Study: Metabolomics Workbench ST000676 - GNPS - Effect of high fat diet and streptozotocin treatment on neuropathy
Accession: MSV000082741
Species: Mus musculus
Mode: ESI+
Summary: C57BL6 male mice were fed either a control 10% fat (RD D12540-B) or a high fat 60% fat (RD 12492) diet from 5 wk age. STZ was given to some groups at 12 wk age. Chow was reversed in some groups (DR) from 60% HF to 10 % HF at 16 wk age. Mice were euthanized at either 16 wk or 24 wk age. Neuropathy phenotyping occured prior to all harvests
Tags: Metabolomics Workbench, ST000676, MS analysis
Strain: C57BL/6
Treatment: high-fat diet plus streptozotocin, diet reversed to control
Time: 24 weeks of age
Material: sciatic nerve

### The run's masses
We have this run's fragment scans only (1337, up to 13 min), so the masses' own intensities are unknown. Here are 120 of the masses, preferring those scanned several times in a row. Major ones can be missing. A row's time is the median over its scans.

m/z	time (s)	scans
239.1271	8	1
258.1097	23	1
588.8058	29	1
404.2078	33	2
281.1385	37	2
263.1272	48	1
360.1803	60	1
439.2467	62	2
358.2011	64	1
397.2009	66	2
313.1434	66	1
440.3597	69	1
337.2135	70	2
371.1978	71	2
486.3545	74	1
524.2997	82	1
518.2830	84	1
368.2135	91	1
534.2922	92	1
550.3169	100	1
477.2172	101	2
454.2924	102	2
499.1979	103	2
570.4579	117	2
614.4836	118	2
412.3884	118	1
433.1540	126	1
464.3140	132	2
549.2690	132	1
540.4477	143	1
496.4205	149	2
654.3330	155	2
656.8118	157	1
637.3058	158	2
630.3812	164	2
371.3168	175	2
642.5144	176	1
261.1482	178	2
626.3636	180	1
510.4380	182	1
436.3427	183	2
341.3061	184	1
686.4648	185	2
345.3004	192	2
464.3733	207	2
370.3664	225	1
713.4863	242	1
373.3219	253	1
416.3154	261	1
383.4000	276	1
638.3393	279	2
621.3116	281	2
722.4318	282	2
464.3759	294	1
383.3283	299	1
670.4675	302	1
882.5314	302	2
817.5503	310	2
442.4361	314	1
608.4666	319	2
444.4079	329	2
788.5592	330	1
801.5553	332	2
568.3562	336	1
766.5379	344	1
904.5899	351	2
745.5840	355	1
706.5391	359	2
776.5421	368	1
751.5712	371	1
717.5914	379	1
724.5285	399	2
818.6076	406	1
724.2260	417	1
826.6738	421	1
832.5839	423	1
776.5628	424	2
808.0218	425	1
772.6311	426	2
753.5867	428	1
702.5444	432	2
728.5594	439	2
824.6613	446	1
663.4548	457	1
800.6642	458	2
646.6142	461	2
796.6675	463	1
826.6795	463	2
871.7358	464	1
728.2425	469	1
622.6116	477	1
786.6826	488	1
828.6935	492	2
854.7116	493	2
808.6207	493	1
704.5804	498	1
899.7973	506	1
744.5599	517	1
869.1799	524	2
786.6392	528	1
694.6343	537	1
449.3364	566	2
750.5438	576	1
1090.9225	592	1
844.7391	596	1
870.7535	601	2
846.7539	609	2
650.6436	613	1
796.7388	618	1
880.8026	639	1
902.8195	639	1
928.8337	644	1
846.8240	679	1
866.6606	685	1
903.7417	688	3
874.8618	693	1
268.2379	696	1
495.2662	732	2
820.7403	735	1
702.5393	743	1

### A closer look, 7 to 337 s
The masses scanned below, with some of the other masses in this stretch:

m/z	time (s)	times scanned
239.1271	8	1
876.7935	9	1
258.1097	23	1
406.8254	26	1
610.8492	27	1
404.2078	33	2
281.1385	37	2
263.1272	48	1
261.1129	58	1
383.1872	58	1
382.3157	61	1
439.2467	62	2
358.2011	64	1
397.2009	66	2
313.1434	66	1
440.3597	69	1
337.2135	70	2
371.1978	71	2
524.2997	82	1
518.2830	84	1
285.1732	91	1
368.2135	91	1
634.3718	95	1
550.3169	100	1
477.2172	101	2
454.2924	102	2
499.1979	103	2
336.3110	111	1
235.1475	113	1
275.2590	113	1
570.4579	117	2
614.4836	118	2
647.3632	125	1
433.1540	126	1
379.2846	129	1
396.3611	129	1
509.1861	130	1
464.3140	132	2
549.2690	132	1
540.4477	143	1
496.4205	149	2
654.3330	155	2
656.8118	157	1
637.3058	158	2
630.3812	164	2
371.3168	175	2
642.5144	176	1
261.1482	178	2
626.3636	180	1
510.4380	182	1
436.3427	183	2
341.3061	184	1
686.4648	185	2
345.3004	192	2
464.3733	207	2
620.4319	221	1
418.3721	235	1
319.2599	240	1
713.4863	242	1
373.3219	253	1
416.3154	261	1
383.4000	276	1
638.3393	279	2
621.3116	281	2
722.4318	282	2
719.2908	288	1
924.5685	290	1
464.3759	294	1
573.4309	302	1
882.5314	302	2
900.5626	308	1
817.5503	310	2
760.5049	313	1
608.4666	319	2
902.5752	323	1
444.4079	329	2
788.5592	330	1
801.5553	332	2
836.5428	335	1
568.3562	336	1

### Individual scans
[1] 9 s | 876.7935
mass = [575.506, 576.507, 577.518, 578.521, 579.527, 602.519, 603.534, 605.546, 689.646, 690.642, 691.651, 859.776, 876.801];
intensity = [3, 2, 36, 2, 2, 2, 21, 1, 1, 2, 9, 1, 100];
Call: Tentative composition C55H104NO6+. What was isolated is the M+2 isotope of that ion. Confidence 0.71.

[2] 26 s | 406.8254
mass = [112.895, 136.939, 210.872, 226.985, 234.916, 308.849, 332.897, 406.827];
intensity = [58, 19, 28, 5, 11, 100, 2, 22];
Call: Reads as inorganic or metal-containing ion. Confidence 0.80.

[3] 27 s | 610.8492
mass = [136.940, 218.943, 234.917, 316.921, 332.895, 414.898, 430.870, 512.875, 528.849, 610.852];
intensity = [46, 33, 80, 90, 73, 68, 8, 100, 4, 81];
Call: Reads as inorganic or metal-containing ion. Confidence 0.80.

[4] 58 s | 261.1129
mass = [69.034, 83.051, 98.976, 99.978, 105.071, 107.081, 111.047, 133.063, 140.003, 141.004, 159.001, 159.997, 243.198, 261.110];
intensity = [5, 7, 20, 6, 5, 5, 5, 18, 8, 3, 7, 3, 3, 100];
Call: Tentative composition C15H17O4+.

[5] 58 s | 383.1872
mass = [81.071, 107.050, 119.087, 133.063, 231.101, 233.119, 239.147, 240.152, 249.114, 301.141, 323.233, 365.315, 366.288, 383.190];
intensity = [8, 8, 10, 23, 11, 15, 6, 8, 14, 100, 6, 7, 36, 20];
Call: By mass alone: 81.071 C6H9+.

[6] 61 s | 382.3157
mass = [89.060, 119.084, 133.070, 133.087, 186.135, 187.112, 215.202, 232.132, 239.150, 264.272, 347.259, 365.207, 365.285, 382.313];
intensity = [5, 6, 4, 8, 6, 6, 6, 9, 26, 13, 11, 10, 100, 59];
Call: The ion is C19H44NO6+. A better scan would help confirm this.

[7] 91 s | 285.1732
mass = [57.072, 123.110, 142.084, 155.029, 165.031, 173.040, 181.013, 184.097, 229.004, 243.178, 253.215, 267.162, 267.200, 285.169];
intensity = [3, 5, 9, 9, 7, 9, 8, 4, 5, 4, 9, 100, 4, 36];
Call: Neutral losses: H2O to 267.162. Tentative formulas, best first: C14H26N2O2P+, score 0.54. Top candidate: [M+H]+ of C14H25N2O2P.

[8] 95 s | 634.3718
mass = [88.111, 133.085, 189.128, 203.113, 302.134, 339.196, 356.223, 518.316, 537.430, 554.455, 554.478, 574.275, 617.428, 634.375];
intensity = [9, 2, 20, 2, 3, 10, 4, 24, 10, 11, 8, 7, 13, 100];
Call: By mass alone: 88.111 C5H14N+.

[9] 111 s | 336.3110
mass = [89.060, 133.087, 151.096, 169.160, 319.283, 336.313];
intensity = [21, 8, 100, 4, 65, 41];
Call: [M+NH4]+ of C18H38O4; probably Triethylene Glycol Monododecyl Ether, CCCCCCCCCCCCOCCOCCOCCO or a near isomer. Confidence 0.80. Likely class: Organooxygen compounds.
Assigned peaks: 151.096: C6H15O4+ loss of C12H27N; 319.283: C18H39O4+ loss of NH3; 336.313: C18H42NO4+ precursor

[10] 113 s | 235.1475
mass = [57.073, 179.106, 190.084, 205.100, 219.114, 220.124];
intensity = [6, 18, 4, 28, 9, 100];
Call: Tentative composition C18H19+. Confidence 0.70.
Assigned peaks: 205.100: C16H13+ loss of C2H6; 220.124: C17H16+•

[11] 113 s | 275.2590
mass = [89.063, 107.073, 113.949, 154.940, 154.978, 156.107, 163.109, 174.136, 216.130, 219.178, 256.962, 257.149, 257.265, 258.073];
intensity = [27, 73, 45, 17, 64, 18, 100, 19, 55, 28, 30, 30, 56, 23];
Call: Tentative composition C16H35O3+. The call may need more than this one scan.

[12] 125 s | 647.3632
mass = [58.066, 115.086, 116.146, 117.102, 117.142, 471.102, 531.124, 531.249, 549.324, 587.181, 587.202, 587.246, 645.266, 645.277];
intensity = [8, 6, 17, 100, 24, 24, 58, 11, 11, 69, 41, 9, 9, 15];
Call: By mass alone: 117.102 C5H13N2O+, 115.086 C5H11N2O+.

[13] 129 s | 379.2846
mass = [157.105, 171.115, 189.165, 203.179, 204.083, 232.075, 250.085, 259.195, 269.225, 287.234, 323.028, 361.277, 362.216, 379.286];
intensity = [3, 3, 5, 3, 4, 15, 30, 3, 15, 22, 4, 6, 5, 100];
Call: The ion is C23H39O4+. A better scan would help confirm this.

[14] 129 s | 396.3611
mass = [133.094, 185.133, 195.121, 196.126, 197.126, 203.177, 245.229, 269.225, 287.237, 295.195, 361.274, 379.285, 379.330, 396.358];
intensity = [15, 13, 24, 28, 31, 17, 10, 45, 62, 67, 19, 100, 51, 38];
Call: Unknown.

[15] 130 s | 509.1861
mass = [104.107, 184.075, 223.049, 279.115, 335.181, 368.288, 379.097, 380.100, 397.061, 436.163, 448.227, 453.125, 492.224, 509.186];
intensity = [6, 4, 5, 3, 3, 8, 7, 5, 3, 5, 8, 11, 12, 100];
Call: By mass alone: 104.107 C5H14NO+. Possible markers: 104.107 (choline).

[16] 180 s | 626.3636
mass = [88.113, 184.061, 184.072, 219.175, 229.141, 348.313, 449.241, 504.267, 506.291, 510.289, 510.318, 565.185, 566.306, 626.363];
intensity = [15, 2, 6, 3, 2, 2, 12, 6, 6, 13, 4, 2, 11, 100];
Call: By mass alone: 88.113 C5H14N+.

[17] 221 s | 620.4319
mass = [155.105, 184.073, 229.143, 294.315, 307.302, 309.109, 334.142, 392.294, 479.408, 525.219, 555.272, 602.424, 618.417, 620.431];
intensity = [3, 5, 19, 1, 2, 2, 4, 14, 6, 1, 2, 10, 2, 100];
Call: Tentative composition C32H63NO8P+. Confidence 0.83. Likely class: Glycerophospholipids.
Assigned peaks: 184.073: C5H15NO4P+; 229.143: C12H21O4+; 294.315: C20H40N+; 309.109: C12H22O7P+; 392.294: C20H43NO4P+; 479.408: C30H55O4+ loss of C2H8NO4P; 620.431: C32H63NO8P+ precursor

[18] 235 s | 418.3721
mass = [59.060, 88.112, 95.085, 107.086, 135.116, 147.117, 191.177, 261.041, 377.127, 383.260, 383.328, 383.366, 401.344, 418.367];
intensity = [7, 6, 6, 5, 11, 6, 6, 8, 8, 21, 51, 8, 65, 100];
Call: Neutral losses: NH3 to 401.344. By mass alone: 147.117 C11H15+, 135.116 C10H15+, 107.086 C8H11+, 95.085 C7H11+, 88.112 C5H14N+, 59.060 C2H7N2+.

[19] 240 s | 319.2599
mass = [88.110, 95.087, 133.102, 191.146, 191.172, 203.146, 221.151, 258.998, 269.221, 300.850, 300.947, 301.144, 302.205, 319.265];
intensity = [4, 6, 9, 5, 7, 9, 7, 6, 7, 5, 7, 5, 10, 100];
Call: Unassigned.

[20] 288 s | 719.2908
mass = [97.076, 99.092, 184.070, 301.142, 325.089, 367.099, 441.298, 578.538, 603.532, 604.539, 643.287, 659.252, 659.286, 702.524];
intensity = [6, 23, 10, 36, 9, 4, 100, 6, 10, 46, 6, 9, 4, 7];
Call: By mass alone: 99.092 C5H11N2+, 97.076 C5H9N2+.

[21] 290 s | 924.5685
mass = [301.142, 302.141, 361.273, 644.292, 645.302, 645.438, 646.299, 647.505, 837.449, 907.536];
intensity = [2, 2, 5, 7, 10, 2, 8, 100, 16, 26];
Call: Tentatively the lipid PI 40:8 (C49H79O13P, [M+NH4]+). Confidence 0.51.
Assigned peaks: 361.273: C23H37O3+; 645.302: C31H50O12P+; 646.299: C30H49NO12P+; 837.449: C44H70O13P+ loss of C5H13N; 907.536: C49H80O13P+ loss of NH3

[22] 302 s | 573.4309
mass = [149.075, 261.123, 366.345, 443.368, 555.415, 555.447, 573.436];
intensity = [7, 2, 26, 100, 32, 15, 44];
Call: Ion C31H61N2O5S+, likely [M+H]+ of C31H60N2O5S; structure open. Confidence 0.91.
Assigned peaks: 555.415: C31H59N2O4S+ loss of H2O
Candidates for C31H60N2O5S [M+H]+, with the chance of each: CCCCCCCCCCCCCCCCCCCC(=O)SCCNC(=O)CCNC(=O)C(O)C(C)(C)CO (in silico), p=0.21; none of these, p=0.79

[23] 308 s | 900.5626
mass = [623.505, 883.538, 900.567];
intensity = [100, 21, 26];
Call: The ion is C47H83NO13P+. Confidence 1.00. Likely class: Glycerophospholipids.

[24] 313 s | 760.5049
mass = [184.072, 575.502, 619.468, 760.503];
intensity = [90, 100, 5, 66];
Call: Tentative composition C38H76NNaO10P+. This ion alone may not settle the call. Confidence 0.56.

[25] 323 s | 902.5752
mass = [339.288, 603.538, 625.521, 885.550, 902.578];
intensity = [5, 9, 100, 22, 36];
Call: The ion is C47H85NO13P+. Confidence 1.00. Likely class: Glycerophospholipids.
Assigned peaks: 339.288: C21H39O3+; 885.550: C47H82O13P+ loss of NH3; 902.578: C47H85NO13P+ precursor

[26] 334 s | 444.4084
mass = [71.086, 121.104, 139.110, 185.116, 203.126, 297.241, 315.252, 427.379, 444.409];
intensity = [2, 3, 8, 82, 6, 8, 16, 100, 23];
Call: Ion C26H54NO4+, likely [M+NH4]+ of C26H50O4; structure open. Confidence 1.00.
Assigned peaks: 185.116: C10H17O3+; 203.126: C10H19O4+; 315.252: C18H35O4+ loss of C8H19N; 427.379: C26H51O4+ loss of NH3; 444.409: C26H54NO4+ precursor

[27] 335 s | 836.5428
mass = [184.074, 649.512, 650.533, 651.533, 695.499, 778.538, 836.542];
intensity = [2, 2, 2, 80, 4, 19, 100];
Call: PS 40:6, C46H78NO10P, [M+H]+; phosphatidylserine by its class-specific fragments. Only the total of carbons and double bonds is known.
Assigned peaks: 695.499: C40H72O7P+ loss of C6H7NO3; 778.538: C44H77NO8P+ loss of C2H2O2; 836.542: C46H79NO10P+ precursor

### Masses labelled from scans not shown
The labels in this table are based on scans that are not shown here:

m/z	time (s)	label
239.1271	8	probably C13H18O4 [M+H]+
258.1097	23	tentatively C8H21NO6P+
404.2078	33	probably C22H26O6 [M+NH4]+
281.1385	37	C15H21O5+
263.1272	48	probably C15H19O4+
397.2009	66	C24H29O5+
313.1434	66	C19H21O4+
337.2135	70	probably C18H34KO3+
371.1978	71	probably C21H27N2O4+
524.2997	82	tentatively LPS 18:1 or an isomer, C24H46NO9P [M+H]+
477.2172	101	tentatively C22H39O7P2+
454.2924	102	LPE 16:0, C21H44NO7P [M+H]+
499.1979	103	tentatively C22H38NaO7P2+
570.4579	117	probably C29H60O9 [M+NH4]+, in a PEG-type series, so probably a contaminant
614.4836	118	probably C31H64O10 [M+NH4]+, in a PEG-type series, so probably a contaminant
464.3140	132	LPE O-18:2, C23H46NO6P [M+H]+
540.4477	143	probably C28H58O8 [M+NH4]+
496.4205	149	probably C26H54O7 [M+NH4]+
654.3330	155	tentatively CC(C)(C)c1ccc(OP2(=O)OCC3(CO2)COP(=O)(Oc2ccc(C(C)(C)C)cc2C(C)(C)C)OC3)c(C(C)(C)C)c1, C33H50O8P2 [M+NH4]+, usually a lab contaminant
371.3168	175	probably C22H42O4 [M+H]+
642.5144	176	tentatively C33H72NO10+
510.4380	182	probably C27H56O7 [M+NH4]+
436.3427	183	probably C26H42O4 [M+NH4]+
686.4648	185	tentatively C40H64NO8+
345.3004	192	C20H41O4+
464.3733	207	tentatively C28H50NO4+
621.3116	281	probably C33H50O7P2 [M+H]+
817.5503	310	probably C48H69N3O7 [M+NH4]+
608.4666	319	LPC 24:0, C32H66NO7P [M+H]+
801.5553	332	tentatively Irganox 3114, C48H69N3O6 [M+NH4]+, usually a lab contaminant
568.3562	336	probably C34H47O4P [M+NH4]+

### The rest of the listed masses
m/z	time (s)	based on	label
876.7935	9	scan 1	perhaps an isotope peak of C55H104NO6+
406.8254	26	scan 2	probably an inorganic or metal-containing ion
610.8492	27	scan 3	probably an inorganic or metal-containing ion
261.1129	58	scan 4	tentatively C15H17O4+
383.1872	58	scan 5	unlabelled
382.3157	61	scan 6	probably C19H44NO6+
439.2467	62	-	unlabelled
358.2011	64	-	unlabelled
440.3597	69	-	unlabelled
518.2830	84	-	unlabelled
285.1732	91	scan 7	unlabelled
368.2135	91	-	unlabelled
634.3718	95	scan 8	unlabelled
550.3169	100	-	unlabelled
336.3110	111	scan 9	likely Triethylene Glycol Monododecyl Ether or an isomer, C18H38O4 [M+NH4]+, usually a lab contaminant
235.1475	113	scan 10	tentatively C18H19+
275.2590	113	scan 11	tentatively C16H35O3+
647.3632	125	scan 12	unlabelled
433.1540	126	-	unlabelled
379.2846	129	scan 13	probably C23H39O4+
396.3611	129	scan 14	unlabelled
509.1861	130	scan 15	unlabelled
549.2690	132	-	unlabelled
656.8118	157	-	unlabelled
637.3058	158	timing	probably [M+H]+ of the molecule that gives 654.3330 (C33H50O8P2), usually a lab contaminant
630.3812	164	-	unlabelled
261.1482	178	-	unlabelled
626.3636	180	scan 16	unlabelled
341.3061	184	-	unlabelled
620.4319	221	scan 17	tentatively C32H63NO8P+
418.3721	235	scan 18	unlabelled
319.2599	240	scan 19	unlabelled
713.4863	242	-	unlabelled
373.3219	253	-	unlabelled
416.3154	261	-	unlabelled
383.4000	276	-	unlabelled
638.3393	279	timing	probably [M+NH4]+ of the molecule that gives 621.3116 (C33H50O7P2)
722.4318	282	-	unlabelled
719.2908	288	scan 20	unlabelled
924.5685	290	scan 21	tentatively PI 40:8, C49H79O13P [M+NH4]+
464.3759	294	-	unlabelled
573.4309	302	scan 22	probably C31H60N2O5S [M+H]+
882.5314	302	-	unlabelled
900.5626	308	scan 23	C47H83NO13P+
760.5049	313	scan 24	tentatively C38H76NNaO10P+
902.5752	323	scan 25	C47H85NO13P+
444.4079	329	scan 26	probably C26H50O4 [M+NH4]+
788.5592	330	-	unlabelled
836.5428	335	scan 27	PS 40:6, C46H78NO10P [M+H]+

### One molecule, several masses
- At 155 s, 2 masses probably come from one molecule, tentatively CC(C)(C)c1ccc(OP2(=O)OCC3(CO2)COP(=O)(Oc2ccc(C(C)(C)C)cc2C(C)(C)C)OC3)c(C(C)(C)C)c1 (C33H50O8P2), usually a lab contaminant: 654.3330 [M+NH4]+ and 637.3058 [M+H]+.
- At 281 s, 2 masses probably come from one molecule, C33H50O7P2: 621.3116 [M+H]+ and 638.3393 [M+NH4]+.